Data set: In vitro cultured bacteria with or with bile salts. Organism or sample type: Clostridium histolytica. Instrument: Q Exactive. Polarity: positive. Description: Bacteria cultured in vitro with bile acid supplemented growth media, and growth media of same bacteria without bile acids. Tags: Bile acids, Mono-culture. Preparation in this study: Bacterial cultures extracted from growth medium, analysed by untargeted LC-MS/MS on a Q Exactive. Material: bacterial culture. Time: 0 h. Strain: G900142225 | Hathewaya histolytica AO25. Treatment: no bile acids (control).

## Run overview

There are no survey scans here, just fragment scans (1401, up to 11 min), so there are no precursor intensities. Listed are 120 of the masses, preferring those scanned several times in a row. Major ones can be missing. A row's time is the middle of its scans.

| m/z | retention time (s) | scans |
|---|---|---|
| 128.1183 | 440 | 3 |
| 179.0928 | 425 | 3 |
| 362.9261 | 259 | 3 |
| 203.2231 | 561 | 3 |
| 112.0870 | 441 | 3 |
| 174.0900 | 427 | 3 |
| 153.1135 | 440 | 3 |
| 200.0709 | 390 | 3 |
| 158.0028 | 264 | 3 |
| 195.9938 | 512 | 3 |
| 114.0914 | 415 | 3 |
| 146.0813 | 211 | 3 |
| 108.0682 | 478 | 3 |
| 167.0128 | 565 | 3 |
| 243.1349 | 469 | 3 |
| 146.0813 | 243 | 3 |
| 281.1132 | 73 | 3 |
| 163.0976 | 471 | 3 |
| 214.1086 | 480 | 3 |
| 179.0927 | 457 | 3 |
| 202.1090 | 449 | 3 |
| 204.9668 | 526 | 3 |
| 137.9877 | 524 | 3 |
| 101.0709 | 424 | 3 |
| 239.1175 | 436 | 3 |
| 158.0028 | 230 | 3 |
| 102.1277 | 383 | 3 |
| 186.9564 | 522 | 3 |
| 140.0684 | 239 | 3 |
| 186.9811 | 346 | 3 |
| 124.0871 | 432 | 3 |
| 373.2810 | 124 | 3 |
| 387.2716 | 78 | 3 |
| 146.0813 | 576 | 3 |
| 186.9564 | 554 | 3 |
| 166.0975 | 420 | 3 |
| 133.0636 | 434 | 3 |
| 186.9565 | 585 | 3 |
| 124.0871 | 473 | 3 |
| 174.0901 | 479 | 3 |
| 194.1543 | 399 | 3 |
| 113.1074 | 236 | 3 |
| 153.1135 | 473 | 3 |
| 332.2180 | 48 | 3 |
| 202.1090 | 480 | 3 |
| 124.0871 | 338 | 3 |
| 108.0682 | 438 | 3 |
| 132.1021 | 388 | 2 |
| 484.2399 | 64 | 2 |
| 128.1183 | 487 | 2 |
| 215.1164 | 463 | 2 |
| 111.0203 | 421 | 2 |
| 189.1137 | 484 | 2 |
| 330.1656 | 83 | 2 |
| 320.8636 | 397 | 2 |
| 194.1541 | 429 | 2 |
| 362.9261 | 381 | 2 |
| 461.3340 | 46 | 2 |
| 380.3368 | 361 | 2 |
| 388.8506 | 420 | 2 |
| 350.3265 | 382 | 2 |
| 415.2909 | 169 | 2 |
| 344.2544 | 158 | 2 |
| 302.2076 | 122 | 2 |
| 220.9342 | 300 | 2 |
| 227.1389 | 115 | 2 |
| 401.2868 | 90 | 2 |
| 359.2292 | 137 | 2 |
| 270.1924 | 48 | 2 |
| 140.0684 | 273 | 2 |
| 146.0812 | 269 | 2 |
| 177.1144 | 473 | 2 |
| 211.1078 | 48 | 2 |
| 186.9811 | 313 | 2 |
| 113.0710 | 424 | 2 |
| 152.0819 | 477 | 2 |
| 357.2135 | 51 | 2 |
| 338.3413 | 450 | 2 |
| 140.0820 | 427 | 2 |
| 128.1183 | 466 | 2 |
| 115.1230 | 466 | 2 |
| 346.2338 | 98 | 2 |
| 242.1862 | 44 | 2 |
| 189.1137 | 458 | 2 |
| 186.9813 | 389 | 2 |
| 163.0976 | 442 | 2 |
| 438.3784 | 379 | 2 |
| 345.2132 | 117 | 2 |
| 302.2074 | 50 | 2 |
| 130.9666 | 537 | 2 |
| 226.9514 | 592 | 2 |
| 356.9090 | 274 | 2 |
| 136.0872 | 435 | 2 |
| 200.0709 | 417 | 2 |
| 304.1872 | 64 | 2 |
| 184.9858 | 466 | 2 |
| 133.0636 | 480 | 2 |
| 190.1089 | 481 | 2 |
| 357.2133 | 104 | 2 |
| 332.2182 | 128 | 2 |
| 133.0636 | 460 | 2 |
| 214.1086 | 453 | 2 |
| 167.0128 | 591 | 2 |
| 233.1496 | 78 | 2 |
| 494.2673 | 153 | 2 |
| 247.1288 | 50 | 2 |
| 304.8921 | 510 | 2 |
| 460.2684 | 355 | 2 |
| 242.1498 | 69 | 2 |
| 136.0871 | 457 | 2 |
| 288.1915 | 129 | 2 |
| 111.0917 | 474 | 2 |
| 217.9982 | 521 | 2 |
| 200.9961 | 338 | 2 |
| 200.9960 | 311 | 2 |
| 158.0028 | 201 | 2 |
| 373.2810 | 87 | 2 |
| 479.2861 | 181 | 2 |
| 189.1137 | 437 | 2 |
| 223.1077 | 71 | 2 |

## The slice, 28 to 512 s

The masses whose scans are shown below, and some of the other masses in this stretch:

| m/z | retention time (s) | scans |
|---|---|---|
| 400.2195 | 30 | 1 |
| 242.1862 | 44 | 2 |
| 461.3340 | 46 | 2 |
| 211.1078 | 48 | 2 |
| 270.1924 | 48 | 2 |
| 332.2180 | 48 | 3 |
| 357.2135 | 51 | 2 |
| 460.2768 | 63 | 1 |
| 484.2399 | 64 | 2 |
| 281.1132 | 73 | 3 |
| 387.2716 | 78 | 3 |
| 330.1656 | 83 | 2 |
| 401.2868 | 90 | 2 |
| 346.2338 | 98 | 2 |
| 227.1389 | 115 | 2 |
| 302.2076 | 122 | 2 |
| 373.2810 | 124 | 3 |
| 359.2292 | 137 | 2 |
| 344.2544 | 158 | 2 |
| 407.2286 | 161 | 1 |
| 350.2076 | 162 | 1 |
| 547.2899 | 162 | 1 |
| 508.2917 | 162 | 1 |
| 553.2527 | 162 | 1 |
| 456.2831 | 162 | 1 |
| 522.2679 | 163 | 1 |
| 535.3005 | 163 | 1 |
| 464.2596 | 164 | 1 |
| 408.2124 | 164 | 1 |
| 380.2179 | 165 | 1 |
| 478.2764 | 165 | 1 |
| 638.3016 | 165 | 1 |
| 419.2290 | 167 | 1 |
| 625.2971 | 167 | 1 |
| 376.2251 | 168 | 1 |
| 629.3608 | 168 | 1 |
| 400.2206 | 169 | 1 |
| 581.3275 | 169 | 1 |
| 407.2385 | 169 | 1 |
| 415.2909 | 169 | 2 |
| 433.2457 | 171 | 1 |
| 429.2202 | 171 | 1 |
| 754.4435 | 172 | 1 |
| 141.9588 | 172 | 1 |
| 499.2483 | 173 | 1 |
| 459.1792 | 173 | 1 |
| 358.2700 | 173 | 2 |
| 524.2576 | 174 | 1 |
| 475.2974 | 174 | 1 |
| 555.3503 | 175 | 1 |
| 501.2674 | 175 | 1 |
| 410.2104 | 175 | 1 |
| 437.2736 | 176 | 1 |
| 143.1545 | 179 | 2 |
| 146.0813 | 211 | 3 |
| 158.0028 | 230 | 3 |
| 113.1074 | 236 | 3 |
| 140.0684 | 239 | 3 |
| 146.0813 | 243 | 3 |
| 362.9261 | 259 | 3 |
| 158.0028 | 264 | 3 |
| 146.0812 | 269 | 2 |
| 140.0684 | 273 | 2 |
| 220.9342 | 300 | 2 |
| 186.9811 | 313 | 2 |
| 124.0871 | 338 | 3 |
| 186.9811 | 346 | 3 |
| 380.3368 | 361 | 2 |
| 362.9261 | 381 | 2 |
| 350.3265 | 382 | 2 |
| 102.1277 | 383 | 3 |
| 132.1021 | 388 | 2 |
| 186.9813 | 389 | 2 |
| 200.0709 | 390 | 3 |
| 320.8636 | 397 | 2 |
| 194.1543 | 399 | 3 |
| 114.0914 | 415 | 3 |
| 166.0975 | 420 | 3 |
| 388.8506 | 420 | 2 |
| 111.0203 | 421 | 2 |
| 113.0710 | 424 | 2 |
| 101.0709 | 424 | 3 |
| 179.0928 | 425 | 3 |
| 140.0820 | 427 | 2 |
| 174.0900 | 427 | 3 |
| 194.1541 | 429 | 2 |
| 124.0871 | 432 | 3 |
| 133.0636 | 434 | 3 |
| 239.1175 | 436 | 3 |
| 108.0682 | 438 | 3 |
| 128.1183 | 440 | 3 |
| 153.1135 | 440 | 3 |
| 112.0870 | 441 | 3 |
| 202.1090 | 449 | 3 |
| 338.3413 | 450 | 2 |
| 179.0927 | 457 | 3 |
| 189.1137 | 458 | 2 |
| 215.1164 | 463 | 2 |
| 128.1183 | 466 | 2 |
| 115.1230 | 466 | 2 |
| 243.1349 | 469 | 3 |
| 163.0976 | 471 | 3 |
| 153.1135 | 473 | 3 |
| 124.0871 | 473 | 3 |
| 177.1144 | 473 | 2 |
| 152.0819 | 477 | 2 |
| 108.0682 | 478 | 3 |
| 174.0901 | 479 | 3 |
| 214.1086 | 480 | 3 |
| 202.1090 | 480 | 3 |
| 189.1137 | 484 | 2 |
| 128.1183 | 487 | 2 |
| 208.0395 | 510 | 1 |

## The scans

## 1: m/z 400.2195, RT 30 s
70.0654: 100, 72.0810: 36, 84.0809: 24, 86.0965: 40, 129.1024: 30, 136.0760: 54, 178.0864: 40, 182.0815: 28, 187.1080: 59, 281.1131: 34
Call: Tentative composition C17H30N5O6+.
Annotated peaks:
281.1131: C13H17N2O5+
187.1080: C8H15N2O3+
182.0815: C9H12NO3+
178.0864: C10H12NO2+
136.0760: C8H10NO+
129.1024: C6H13N2O+
86.0965: C5H12N+
84.0809: C5H10N+
72.0810: C4H10N+
70.0654: C4H8N+

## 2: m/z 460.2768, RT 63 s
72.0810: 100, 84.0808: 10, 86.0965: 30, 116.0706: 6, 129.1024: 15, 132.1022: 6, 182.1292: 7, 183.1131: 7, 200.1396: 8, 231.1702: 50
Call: Tentative composition C20H38N5O7+.
Annotated peaks:
231.1702: C11H23N2O3+
200.1396: C9H18N3O2+
183.1131: C9H15N2O2+
182.1292: C9H16N3O+
132.1022: C6H14NO2+
129.1024: C6H13N2O+
116.0706: C5H10NO2+
86.0965: C5H12N+
84.0808: C5H10N+
72.0810: C4H10N+

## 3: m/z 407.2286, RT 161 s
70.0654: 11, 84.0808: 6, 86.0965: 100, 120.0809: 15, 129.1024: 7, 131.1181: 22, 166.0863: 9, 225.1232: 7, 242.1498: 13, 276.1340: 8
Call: [M+H]+ of C20H30N4O5; a weak lead is Leu-Gln-Phe, CC(C)CC(N)C(=O)NC(CCC(N)=O)C(=O)NC(Cc1ccccc1)C(=O)O or something close to it. Class: Polypeptides.
Annotated peaks:
276.1340: C14H18N3O3+
242.1498: C11H20N3O3+
225.1232: C11H17N2O3+
166.0863: C9H12NO2+
131.1181: C6H15N2O+
129.1024: C6H13N2O+
120.0809: C8H10N+
86.0965: C5H12N+
84.0808: C5H10N+
70.0654: C4H8N+

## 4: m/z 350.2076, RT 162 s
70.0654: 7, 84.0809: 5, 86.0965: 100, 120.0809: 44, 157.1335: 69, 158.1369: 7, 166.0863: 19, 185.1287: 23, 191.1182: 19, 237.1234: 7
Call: Ion C18H28N3O4+, likely [M+H]+ of C18H27N3O4; structure open. Class: Polypeptides.
Candidates for C18H27N3O4 [M+H]+, with the chance of each:
Ala-Ile-Phe, CCC(C)C(NC(=O)C(C)N)C(=O)NC(Cc1ccccc1)C(=O)O: 8%
Leu-Ala-Phe, CC(C)CC(N)C(=O)NC(C)C(=O)NC(Cc1ccccc1)C(=O)O: 5%
something else: 87%
Annotated peaks:
237.1234: C12H17N2O3+
191.1182: C11H15N2O+
185.1287: C9H17N2O2+
166.0863: C9H12NO2+
157.1335: C8H17N2O+
120.0809: C8H10N+
86.0965: C5H12N+
84.0809: C5H10N+
70.0654: C4H8N+

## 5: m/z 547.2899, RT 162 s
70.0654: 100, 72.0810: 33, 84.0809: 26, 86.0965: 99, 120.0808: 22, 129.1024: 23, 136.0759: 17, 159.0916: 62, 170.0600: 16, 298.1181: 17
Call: Tentative composition C26H39N6O7+.
Annotated peaks:
298.1181: C16H16N3O3+
170.0600: C11H8NO+
159.0916: C10H11N2+
136.0759: C8H10NO+
129.1024: C6H13N2O+
120.0808: C8H10N+
86.0965: C5H12N+
84.0809: C5H10N+
72.0810: C4H10N+
70.0654: C4H8N+

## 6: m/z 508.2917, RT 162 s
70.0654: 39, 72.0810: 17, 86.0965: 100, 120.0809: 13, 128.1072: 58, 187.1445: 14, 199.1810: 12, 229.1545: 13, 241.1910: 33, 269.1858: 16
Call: Fragments with one fitting formula: 128.1072 C7H14NO+, 120.0809 C8H10N+, 86.0965 C5H12N+, 72.0810 C4H10N+, 70.0654 C4H8N+. Possible markers: 86.0965 (leucine or isoleucine immonium), 70.0654 (proline immonium). No formula scored well. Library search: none.

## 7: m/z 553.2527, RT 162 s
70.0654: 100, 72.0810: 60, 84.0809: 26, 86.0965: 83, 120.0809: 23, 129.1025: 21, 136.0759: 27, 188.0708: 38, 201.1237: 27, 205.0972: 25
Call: Fragments with one fitting formula: 136.0759 C8H10NO+, 129.1025 C6H13N2O+, 120.0809 C8H10N+, 86.0965 C5H12N+, 84.0809 C5H10N+, 72.0810 C4H10N+, 70.0654 C4H8N+. Possible markers: 136.0759 (tyrosine immonium), 120.0809 (phenylalanine immonium), 86.0965 (leucine or isoleucine immonium). No formula scored well. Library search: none.

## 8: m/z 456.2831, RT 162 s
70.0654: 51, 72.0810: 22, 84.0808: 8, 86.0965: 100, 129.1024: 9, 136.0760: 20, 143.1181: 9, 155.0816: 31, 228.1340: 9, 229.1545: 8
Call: Ion C21H38N5O6+, likely [M+H]+ of C21H37N5O6; structure open.
Annotated peaks:
229.1545: C11H21N2O3+
228.1340: C10H18N3O3+
155.0816: C7H11N2O2+
143.1181: C7H15N2O+
136.0760: C8H10NO+
129.1024: C6H13N2O+
86.0965: C5H12N+
84.0808: C5H10N+
72.0810: C4H10N+
70.0654: C4H8N+

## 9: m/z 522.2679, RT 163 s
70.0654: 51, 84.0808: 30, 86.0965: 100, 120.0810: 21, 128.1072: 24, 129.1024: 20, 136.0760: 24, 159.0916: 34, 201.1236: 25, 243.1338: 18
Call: Fragments with one fitting formula: 159.0916 C10H11N2+, 136.0760 C8H10NO+, 129.1024 C6H13N2O+, 128.1072 C7H14NO+, 120.0810 C8H10N+, 86.0965 C5H12N+, 84.0808 C5H10N+, 70.0654 C4H8N+. Possible markers: 159.0916 (tryptophan immonium), 136.0760 (tyrosine immonium), 120.0810 (phenylalanine immonium). No formula scored well. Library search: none.

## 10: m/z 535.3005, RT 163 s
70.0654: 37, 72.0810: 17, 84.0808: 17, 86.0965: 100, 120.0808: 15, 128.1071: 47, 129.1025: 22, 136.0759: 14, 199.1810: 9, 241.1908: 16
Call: Fragments with one fitting formula: 136.0759 C8H10NO+, 129.1025 C6H13N2O+, 128.1071 C7H14NO+, 120.0808 C8H10N+, 86.0965 C5H12N+, 84.0808 C5H10N+, 72.0810 C4H10N+, 70.0654 C4H8N+. Possible markers: 86.0965 (leucine or isoleucine immonium), 84.0808 (lysine or pipecolate immonium), 70.0654 (proline immonium). Tentative formulas, best first: C28H43N2O8+, score 0.24. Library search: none.

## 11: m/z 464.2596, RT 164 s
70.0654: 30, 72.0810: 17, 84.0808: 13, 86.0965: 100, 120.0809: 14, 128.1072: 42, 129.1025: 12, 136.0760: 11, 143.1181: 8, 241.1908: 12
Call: Fragments with one fitting formula: 143.1181 C7H15N2O+, 136.0760 C8H10NO+, 129.1025 C6H13N2O+, 128.1072 C7H14NO+, 120.0809 C8H10N+, 86.0965 C5H12N+, 84.0808 C5H10N+, 72.0810 C4H10N+, 70.0654 C4H8N+. Possible markers: 86.0965 (leucine or isoleucine immonium), 70.0654 (proline immonium). No formula scored well. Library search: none.

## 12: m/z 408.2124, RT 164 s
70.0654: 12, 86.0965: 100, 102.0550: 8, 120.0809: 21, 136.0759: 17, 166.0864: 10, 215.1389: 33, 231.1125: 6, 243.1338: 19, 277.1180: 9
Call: [M+H]+ of C20H29N3O6; a weak lead is Ile-Glu-Phe, CCC(C)C(N)C(=O)NC(CCC(=O)O)C(=O)NC(Cc1ccccc1)C(=O)O or something close to it.
Candidates for C20H29N3O6 [M+H]+, with the chance of each:
Ile-Glu-Phe, CCC(C)C(N)C(=O)NC(CCC(=O)O)C(=O)NC(Cc1ccccc1)C(=O)O: 34%
Leu-Glu-Phe, CC(C)CC(N)C(=O)NC(CCC(=O)O)C(=O)NC(Cc1ccccc1)C(=O)O: 9%
Glu-Ile-Phe, CCC(C)C(NC(=O)C(N)CCC(=O)O)C(=O)NC(Cc1ccccc1)C(=O)O: 4%
something else: 53%
Annotated peaks:
277.1180: C14H17N2O4+
243.1338: C11H19N2O4+
231.1125: C13H15N2O2+
215.1389: C10H19N2O3+
166.0864: C9H12NO2+
136.0759: C8H10NO+
120.0809: C8H10N+
102.0550: C4H8NO2+
86.0965: C5H12N+
70.0654: C4H8N+

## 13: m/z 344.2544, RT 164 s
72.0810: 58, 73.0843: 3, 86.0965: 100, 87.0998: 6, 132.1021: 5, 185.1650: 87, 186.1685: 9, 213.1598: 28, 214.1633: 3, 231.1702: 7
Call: Ion C17H34N3O4+, likely [M+H]+ of C17H33N3O4; structure open. Class: Polypeptides.
Candidates for C17H33N3O4 [M+H]+, with the chance of each:
Val-Ile-Ile, CCC(C)C(NC(=O)C(NC(=O)C(N)C(C)C)C(C)CC)C(=O)O: 6%
Val-Ile-Leu, CCC(C)C(NC(=O)C(N)C(C)C)C(=O)NC(CC(C)C)C(=O)O: 4%
Val-Leu-Ile, CCC(C)C(NC(=O)C(CC(C)C)NC(=O)C(N)C(C)C)C(=O)O: 3%
something else: 87%
Annotated peaks:
231.1702: C11H23N2O3+
213.1598: C11H21N2O2+
185.1650: C10H21N2O+
132.1021: C6H14NO2+
86.0965: C5H12N+
72.0810: C4H10N+

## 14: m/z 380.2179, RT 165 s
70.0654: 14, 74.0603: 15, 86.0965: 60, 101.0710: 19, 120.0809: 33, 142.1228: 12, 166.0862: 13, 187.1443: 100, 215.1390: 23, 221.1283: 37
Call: Ion C19H30N3O5+, likely [M+H]+ of C19H29N3O5; structure open. Class: Polypeptides.
Candidates for C19H29N3O5 [M+H]+, with the chance of each:
Thr-Phe-Ile, CCC(C)C(NC(=O)C(Cc1ccccc1)NC(=O)C(N)C(C)O)C(=O)O: 16%
Thr-Phe-Leu, CC(C)CC(NC(=O)C(Cc1ccccc1)NC(=O)C(N)C(C)O)C(=O)O: 5%
something else: 79%
Annotated peaks:
221.1283: C12H17N2O2+
215.1390: C10H19N2O3+
187.1443: C9H19N2O2+
166.0862: C9H12NO2+
142.1228: C8H16NO+
120.0809: C8H10N+
101.0710: C4H9N2O+
86.0965: C5H12N+
74.0603: C3H8NO+
70.0654: C4H8N+

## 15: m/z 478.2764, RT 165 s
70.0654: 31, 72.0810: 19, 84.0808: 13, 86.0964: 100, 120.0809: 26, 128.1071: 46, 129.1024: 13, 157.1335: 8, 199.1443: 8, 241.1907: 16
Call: Tentative composition C21H40N3O9+. This spectrum alone may not be enough to confirm it.
Annotated peaks:
241.1907: C13H25N2O2+
199.1443: C10H19N2O2+
157.1335: C8H17N2O+
129.1024: C6H13N2O+
128.1071: C7H14NO+
120.0809: C8H10N+
86.0964: C5H12N+
84.0808: C5H10N+
72.0810: C4H10N+
70.0654: C4H8N+

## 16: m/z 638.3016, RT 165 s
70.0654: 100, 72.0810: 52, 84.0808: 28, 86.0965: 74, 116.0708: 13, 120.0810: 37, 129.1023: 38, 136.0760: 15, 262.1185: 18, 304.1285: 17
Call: Fragments with one fitting formula: 136.0760 C8H10NO+, 129.1023 C6H13N2O+, 120.0810 C8H10N+, 116.0708 C5H10NO2+, 86.0965 C5H12N+, 84.0808 C5H10N+, 72.0810 C4H10N+, 70.0654 C4H8N+. Possible markers: 136.0760 (tyrosine immonium), 120.0810 (phenylalanine immonium), 86.0965 (leucine or isoleucine immonium). No formula scored well. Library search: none.

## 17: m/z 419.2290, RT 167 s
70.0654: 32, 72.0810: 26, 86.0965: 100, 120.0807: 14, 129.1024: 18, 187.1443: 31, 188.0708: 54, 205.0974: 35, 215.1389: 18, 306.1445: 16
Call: [M+H]+ of C21H30N4O5; a weak lead is CCC(C)C(N)C(=O)NC(C(=O)NC(Cc1c[nH]c2ccccc12)C(=O)O)C(C)O or something close to it. Class: Polypeptides.
Candidates for C21H30N4O5 [M+H]+, with the chance of each:
CCC(C)C(N)C(=O)NC(C(=O)NC(Cc1c[nH]c2ccccc12)C(=O)O)C(C)O: 34%
CCC(C)C(NC(=O)C(N)C(C)O)C(=O)NC(Cc1c[nH]c2ccccc12)C(=O)O: 3%
something else: 63%
Annotated peaks:
306.1445: C15H20N3O4+
215.1389: C10H19N2O3+
205.0974: C11H13N2O2+
188.0708: C11H10NO2+
187.1443: C9H19N2O2+
129.1024: C6H13N2O+
120.0807: C8H10N+
86.0965: C5H12N+
72.0810: C4H10N+
70.0654: C4H8N+

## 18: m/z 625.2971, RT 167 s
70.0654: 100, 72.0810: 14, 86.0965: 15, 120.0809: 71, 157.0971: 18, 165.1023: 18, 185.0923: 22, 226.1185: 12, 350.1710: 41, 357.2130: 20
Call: [M+H]+ of C31H40N6O8; a weak lead is NC(=O)CCC(NC(=O)C(N)Cc1ccccc1)C(=O)N1CCCC1C(=O)NC(CO)C(=O)NC(Cc1ccccc1)C(=O)O or something close to it. Class: Carboxylic acids and derivatives.
Annotated peaks:
357.2130: C16H29N4O5+
350.1710: C17H24N3O5+
226.1185: C10H16N3O3+
185.0923: C8H13N2O3+
165.1023: C9H13N2O+
157.0971: C7H13N2O2+
120.0809: C8H10N+
86.0965: C5H12N+
72.0810: C4H10N+
70.0654: C4H8N+

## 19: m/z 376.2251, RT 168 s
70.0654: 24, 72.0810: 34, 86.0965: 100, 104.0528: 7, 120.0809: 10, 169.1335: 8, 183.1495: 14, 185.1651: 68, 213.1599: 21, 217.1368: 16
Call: Ion C20H30N3O4+, likely [M+H]+ of C20H29N3O4; structure open.
Annotated peaks:
213.1599: C11H21N2O2+
185.1651: C10H21N2O+
183.1495: C10H19N2O+
169.1335: C9H17N2O+
120.0809: C8H10N+
86.0965: C5H12N+
72.0810: C4H10N+
70.0654: C4H8N+

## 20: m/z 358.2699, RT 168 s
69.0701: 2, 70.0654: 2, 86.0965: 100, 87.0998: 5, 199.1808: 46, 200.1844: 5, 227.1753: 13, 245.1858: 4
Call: Ion C18H36N3O4+, likely [M+H]+ of C18H35N3O4; structure open.
Candidates for C18H35N3O4 [M+H]+, with the chance of each:
Leu-leu-leu, CC(C)CC(N)C(=O)NC(CC(C)C)C(=O)NC(CC(C)C)C(=O)O: 15%
Ile-Ile-Ile, CCC(C)C(N)C(=O)NC(C(=O)NC(C(=O)O)C(C)CC)C(C)CC: 4%
something else: 81%
Annotated peaks:
245.1858: C12H25N2O3+
227.1753: C12H23N2O2+
199.1808: C11H23N2O+
86.0965: C5H12N+

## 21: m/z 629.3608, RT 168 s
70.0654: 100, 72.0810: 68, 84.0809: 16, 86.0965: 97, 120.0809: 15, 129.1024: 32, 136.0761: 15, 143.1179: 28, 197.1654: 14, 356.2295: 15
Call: Fragments with one fitting formula: 143.1179 C7H15N2O+, 136.0761 C8H10NO+, 129.1024 C6H13N2O+, 120.0809 C8H10N+, 86.0965 C5H12N+, 84.0809 C5H10N+, 72.0810 C4H10N+, 70.0654 C4H8N+. Possible markers: 120.0809 (phenylalanine immonium), 86.0965 (leucine or isoleucine immonium), 84.0809 (lysine or pipecolate immonium). No formula scored well. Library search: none.

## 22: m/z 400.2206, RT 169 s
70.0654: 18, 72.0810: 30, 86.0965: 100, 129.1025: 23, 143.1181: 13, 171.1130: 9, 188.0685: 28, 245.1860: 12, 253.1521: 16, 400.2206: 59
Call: Ion C20H31N3NaO4+, likely [M+Na]+ of C20H31N3O4; structure open. A better scan would help confirm this.
Annotated peaks:
400.2206: C20H31N3NaO4+ precursor
253.1521: C11H22N2NaO3+
245.1860: C12H25N2O3+
188.0685: C9H11NNaO2+
171.1130: C8H15N2O2+
143.1181: C7H15N2O+
129.1025: C6H13N2O+
86.0965: C5H12N+
72.0810: C4H10N+
70.0654: C4H8N+

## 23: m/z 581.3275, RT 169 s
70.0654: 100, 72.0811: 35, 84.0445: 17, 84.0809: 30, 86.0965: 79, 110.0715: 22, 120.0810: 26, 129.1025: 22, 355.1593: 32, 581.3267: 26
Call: Ion C25H46N6NaO8+, likely [M+Na]+ of C25H46N6O8; structure open. This ion alone may not settle the call.
Annotated peaks:
581.3267: C25H46N6NaO8+ precursor
355.1593: C13H24N4NaO6+
129.1025: C6H13N2O+
120.0810: C8H10N+
110.0715: C5H8N3+
86.0965: C5H12N+
84.0809: C5H10N+
84.0445: C4H6NO+
72.0811: C4H10N+
70.0654: C4H8N+

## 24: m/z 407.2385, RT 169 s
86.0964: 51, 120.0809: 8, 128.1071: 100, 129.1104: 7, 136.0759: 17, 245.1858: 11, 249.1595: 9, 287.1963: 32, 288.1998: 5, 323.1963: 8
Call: Precursor loses C6H10O5 to 245.1858. Tentative formulas, best first: C18H35N2O8+, score 0.55. If C18H35N2O8+: assigned product ions: 323.1963 C17H27N2O4+, 287.1963 C14H27N2O4+, 245.1858 C12H25N2O3+, 136.0759 C8H10NO+, 128.1071 C7H14NO+, 120.0809 C8H10N+, 86.0964 C5H12N+. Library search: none.

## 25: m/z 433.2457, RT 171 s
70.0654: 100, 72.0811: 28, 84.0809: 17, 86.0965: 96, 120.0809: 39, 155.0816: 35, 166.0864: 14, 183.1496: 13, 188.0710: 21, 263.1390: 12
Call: Tentative composition C22H33N4O5+.
Annotated peaks:
263.1390: C14H19N2O3+
188.0710: C11H10NO2+
183.1496: C10H19N2O+
166.0864: C9H12NO2+
155.0816: C7H11N2O2+
120.0809: C8H10N+
86.0965: C5H12N+
84.0809: C5H10N+
72.0811: C4H10N+
70.0654: C4H8N+

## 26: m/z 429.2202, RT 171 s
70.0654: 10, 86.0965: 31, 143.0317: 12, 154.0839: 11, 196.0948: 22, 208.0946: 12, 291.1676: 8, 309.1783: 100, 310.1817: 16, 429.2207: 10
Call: Fragments with one fitting formula: 86.0965 C5H12N+, 70.0654 C4H8N+. Possible markers: 86.0965 (leucine or isoleucine immonium). No formula scored well. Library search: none.

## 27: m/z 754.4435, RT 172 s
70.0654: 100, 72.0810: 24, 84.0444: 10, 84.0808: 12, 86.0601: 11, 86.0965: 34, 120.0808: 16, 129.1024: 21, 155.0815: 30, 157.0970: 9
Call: Tentative composition C32H68NO18+. This ion alone may not settle the call.
Annotated peaks:
120.0808: C8H10N+
86.0965: C5H12N+
86.0601: C4H8NO+
84.0808: C5H10N+
84.0444: C4H6NO+
72.0810: C4H10N+
70.0654: C4H8N+

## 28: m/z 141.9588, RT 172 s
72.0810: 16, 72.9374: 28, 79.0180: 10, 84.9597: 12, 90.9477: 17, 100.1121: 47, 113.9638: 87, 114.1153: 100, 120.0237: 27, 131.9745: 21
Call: Reads as inorganic or metal-containing ion. A better scan would help confirm this.

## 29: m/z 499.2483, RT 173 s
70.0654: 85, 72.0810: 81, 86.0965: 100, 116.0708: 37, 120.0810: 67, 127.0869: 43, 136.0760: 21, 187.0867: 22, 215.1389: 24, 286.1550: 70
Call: Fragments with one fitting formula: 136.0760 C8H10NO+, 127.0869 C6H11N2O+, 120.0810 C8H10N+, 116.0708 C5H10NO2+, 86.0965 C5H12N+, 72.0810 C4H10N+, 70.0654 C4H8N+. Possible markers: 136.0760 (tyrosine immonium), 120.0810 (phenylalanine immonium), 86.0965 (leucine or isoleucine immonium). Tentative formulas, best first: C25H35N6O3S+, score 0.17. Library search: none.

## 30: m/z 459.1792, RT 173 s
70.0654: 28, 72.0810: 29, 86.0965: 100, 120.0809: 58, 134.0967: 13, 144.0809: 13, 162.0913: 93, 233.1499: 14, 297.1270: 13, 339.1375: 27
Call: Precursor loses C6H10O5 to 297.1270. Tentative formulas, best first: C20H31N2O8S+, score 0.58. If C20H31N2O8S+: fragments: 339.1375 C16H23N2O4S+, 297.1270 C14H21N2O3S+, 233.1499 C10H21N2O4+, 162.0913 C10H12NO+, 144.0809 C10H10N+, 134.0967 C9H12N+, 120.0809 C8H10N+, 86.0965 C5H12N+, 72.0810 C4H10N+, 70.0654 C4H8N+. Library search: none.

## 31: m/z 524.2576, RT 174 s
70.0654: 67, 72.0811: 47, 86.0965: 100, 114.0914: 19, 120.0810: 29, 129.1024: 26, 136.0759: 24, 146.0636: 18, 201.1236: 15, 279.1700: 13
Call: Fragments with one fitting formula: 136.0759 C8H10NO+, 129.1024 C6H13N2O+, 120.0810 C8H10N+, 114.0914 C6H12NO+, 86.0965 C5H12N+, 72.0811 C4H10N+, 70.0654 C4H8N+. Possible markers: 136.0759 (tyrosine immonium), 120.0810 (phenylalanine immonium), 86.0965 (leucine or isoleucine immonium). Tentative formulas, best first: C29H38N3O4S+, score 0.37. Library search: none.

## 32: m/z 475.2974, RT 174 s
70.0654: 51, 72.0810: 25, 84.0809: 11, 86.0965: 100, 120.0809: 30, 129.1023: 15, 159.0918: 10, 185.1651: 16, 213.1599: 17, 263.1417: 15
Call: Fragments with one fitting formula: 159.0918 C10H11N2+, 129.1023 C6H13N2O+, 120.0809 C8H10N+, 86.0965 C5H12N+, 84.0809 C5H10N+, 72.0810 C4H10N+, 70.0654 C4H8N+. Possible markers: 120.0809 (phenylalanine immonium), 86.0965 (leucine or isoleucine immonium), 70.0654 (proline immonium). No formula scored well. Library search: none.

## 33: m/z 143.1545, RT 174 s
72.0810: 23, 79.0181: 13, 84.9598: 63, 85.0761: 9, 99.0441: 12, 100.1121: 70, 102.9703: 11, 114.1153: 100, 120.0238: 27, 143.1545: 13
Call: Ion C8H19N2+, likely [M+H]+ of C8H18N2; structure open.
Annotated peaks:
143.1545: C8H19N2+ precursor
100.1121: C6H14N+ (loss of C2H5N)
85.0761: C4H9N2+ (loss of C4H10)
72.0810: C4H10N+ (loss of C4H9N)

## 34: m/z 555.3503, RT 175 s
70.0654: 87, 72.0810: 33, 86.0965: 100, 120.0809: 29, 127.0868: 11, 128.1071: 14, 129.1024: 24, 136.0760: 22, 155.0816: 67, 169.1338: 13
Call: Ion C26H47N6O7+, likely [M+H]+ of C26H46N6O7; structure open.
Annotated peaks:
169.1338: C9H17N2O+
155.0816: C7H11N2O2+
136.0760: C8H10NO+
129.1024: C6H13N2O+
128.1071: C7H14NO+
127.0868: C6H11N2O+
120.0809: C8H10N+
86.0965: C5H12N+
72.0810: C4H10N+
70.0654: C4H8N+

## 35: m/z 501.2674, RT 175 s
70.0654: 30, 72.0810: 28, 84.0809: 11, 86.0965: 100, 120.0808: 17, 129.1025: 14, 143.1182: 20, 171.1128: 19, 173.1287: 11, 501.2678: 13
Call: Ion C24H38N4NaO6+, likely [M+Na]+ of C24H38N4O6; structure open. This ion alone may not settle the call.
Annotated peaks:
501.2678: C24H38N4NaO6+ precursor
173.1287: C8H17N2O2+
171.1128: C8H15N2O2+
143.1182: C7H15N2O+
129.1025: C6H13N2O+
120.0808: C8H10N+
86.0965: C5H12N+
84.0809: C5H10N+
72.0810: C4H10N+
70.0654: C4H8N+

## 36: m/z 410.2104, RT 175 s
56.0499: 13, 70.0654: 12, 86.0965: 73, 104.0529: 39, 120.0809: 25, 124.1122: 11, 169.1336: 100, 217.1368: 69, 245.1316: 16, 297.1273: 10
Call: [M+H]+ of C20H31N3O4S; a weak lead is Ile-Met-Phe, CCC(C)C(N)C(=O)NC(CCSC)C(=O)NC(Cc1ccccc1)C(=O)O or something close to it. Class: Polypeptides.
Candidates for C20H31N3O4S [M+H]+, with the chance of each:
Ile-Met-Phe, CCC(C)C(N)C(=O)NC(CCSC)C(=O)NC(Cc1ccccc1)C(=O)O: 13%
Leu-Met-Phe, CSCCC(NC(=O)C(N)CC(C)C)C(=O)NC(Cc1ccccc1)C(=O)O: 7%
something else: 80%
Annotated peaks:
297.1273: C14H21N2O3S+
245.1316: C11H21N2O2S+
217.1368: C10H21N2OS+
169.1336: C9H17N2O+
124.1122: C8H14N+
120.0809: C8H10N+
104.0529: C4H10NS+
86.0965: C5H12N+
70.0654: C4H8N+
56.0499: C3H6N+

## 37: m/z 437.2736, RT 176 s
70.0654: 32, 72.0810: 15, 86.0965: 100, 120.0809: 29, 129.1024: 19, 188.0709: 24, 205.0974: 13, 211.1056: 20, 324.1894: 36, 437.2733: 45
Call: Tentative composition C20H38N4NaO5+. This ion alone may not settle the call.
Annotated peaks:
437.2733: C20H38N4NaO5+ precursor
324.1894: C14H27N3NaO4+
211.1056: C8H16N2NaO3+
205.0974: C11H13N2O2+
188.0709: C11H10NO2+
129.1024: C6H13N2O+
120.0809: C8H10N+
86.0965: C5H12N+
72.0810: C4H10N+
70.0654: C4H8N+

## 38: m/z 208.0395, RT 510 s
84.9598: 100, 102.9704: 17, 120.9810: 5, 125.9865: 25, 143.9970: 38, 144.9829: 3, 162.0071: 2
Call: Probably not a sample metabolite as such: calcium adduct ion, CaC7H10N3O2+.

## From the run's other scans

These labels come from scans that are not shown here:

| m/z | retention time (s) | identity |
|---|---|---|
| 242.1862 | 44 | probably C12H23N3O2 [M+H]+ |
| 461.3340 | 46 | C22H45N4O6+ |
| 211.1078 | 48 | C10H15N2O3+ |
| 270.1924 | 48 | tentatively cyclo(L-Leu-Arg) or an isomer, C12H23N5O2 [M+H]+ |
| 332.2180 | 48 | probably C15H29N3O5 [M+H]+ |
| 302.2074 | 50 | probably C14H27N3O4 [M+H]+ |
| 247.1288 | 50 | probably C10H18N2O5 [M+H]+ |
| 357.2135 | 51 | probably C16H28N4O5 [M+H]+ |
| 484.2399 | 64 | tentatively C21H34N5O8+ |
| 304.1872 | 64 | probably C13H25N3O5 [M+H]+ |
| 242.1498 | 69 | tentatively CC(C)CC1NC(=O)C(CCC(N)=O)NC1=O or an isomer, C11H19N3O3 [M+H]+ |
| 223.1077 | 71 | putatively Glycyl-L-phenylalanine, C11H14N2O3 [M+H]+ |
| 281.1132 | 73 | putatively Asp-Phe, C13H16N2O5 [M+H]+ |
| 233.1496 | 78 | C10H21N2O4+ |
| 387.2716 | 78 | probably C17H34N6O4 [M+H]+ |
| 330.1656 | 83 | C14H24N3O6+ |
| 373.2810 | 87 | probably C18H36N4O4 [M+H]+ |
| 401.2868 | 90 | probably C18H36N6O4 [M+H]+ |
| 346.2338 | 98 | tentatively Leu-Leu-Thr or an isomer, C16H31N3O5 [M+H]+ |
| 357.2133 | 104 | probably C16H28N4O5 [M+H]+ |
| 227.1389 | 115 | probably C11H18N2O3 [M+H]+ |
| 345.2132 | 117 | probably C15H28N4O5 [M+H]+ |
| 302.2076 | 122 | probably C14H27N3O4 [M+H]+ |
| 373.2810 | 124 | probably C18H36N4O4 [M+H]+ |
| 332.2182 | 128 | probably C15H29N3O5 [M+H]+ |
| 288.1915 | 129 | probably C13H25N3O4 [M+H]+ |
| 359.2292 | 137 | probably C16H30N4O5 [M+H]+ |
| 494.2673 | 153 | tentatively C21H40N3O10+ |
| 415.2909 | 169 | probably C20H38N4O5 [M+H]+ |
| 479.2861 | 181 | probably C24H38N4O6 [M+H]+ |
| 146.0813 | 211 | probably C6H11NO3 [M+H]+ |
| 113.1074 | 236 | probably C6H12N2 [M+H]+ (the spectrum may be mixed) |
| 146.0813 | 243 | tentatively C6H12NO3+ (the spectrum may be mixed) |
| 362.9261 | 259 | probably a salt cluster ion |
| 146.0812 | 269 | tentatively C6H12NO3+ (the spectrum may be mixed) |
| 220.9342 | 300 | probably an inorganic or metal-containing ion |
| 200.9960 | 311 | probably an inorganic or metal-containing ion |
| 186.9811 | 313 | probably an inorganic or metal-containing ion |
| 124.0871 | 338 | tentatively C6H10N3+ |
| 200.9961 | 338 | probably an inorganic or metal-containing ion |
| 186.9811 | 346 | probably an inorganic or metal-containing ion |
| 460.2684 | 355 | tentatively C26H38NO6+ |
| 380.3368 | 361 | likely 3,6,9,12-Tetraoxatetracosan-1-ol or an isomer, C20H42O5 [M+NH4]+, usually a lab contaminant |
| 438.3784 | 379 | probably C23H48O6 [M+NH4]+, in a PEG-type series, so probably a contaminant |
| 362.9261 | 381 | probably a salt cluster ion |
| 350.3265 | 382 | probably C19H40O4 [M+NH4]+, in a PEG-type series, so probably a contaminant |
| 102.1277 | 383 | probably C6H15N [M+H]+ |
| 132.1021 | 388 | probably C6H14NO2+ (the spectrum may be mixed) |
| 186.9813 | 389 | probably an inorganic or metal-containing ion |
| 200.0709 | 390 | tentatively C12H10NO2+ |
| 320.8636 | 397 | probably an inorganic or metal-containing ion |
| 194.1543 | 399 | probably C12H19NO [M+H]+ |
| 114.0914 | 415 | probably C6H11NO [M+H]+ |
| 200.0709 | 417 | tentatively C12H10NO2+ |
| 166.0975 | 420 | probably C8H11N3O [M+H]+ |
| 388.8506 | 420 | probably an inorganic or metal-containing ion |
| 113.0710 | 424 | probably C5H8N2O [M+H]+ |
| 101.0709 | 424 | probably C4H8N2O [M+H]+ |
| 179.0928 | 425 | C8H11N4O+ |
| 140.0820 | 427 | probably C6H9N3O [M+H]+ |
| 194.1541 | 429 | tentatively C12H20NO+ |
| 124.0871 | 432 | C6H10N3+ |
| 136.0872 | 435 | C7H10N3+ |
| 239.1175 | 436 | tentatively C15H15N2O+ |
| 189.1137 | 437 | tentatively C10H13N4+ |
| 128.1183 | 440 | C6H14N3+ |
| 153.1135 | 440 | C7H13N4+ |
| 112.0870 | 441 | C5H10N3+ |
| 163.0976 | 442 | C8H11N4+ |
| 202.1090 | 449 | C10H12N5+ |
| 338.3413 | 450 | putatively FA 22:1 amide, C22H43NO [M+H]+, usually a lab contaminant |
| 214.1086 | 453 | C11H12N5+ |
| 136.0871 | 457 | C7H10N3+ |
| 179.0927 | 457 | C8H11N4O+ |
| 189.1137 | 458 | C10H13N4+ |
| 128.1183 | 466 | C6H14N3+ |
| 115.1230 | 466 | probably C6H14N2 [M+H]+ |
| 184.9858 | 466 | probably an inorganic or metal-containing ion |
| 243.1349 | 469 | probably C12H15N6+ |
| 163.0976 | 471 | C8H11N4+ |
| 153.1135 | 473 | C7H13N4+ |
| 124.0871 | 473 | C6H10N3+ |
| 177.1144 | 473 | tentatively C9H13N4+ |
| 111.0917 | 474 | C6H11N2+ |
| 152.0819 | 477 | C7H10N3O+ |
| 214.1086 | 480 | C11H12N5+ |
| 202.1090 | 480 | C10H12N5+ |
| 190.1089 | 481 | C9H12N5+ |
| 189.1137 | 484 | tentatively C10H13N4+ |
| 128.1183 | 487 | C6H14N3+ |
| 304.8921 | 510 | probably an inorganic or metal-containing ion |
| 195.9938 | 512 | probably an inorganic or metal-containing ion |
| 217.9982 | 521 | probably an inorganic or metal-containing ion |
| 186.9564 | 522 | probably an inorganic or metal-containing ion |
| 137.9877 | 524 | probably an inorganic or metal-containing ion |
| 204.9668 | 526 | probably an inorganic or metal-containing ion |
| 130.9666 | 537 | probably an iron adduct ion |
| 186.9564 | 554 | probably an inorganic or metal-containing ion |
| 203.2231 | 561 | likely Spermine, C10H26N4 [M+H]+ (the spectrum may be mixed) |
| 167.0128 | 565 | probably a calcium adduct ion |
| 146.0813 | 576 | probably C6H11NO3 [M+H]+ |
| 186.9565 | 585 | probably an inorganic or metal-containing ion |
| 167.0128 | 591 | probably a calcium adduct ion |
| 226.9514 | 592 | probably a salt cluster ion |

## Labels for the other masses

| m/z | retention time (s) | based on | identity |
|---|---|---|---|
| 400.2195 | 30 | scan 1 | tentatively C17H30N5O6+ |
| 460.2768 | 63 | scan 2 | tentatively C20H38N5O7+ |
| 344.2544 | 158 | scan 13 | probably C17H33N3O4 [M+H]+ |
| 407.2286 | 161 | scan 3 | tentatively Leu-Gln-Phe or an isomer, C20H30N4O5 [M+H]+ |
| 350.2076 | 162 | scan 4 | probably C18H27N3O4 [M+H]+ |
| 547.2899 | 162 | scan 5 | tentatively C26H39N6O7+ |
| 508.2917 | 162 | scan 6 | no label |
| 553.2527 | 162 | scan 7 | no label |
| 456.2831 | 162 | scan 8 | probably C21H37N5O6 [M+H]+ |
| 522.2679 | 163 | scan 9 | no label |
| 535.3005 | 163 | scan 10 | no label |
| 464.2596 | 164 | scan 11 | no label |
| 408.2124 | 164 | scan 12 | tentatively Ile-Glu-Phe or an isomer, C20H29N3O6 [M+H]+ |
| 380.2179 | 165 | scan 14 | probably C19H29N3O5 [M+H]+ |
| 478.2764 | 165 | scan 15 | tentatively C21H40N3O9+ |
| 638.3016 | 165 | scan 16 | no label |
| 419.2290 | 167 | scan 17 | tentatively CCC(C)C(N)C(=O)NC(C(=O)NC(Cc1c[nH]c2ccccc12)C(=O)O)C(C)O or an isomer, C21H30N4O5 [M+H]+ |
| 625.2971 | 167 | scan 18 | tentatively NC(=O)CCC(NC(=O)C(N)Cc1ccccc1)C(=O)N1CCCC1C(=O)NC(CO)C(=O)NC(Cc1ccccc1)C(=O)O or an isomer, C31H40N6O8 [M+H]+ |
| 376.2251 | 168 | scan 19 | probably C20H29N3O4 [M+H]+ |
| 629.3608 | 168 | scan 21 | no label |
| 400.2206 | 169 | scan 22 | probably C20H31N3O4 [M+Na]+ |
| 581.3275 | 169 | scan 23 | probably C25H46N6O8 [M+Na]+ |
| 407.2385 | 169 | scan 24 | no label |
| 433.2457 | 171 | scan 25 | tentatively C22H33N4O5+ |
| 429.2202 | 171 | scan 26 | no label |
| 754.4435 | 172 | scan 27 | tentatively C32H68NO18+ |
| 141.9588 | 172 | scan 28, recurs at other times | probably an inorganic or metal-containing ion (perhaps background, or a peak's tail) |
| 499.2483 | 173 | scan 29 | no label |
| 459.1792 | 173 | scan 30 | no label |
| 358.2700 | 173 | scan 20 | probably C18H35N3O4 [M+H]+ |
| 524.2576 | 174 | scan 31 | no label |
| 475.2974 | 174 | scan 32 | no label |
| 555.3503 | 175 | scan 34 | probably C26H46N6O7 [M+H]+ |
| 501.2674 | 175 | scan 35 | probably C24H38N4O6 [M+Na]+ |
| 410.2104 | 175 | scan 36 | tentatively Ile-Met-Phe or an isomer, C20H31N3O4S [M+H]+ |
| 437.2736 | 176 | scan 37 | tentatively C20H38N4NaO5+ |
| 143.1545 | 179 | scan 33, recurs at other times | probably C8H18N2 [M+H]+ (perhaps background, or a peak's tail) |
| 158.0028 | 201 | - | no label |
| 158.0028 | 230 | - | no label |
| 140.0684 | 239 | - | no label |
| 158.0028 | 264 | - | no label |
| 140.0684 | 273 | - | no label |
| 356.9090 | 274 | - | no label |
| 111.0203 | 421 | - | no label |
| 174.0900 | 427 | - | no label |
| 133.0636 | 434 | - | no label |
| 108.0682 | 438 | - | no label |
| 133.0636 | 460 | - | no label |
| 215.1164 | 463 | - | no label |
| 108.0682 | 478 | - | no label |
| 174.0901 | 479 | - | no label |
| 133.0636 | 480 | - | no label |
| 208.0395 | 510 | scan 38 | probably a calcium adduct ion |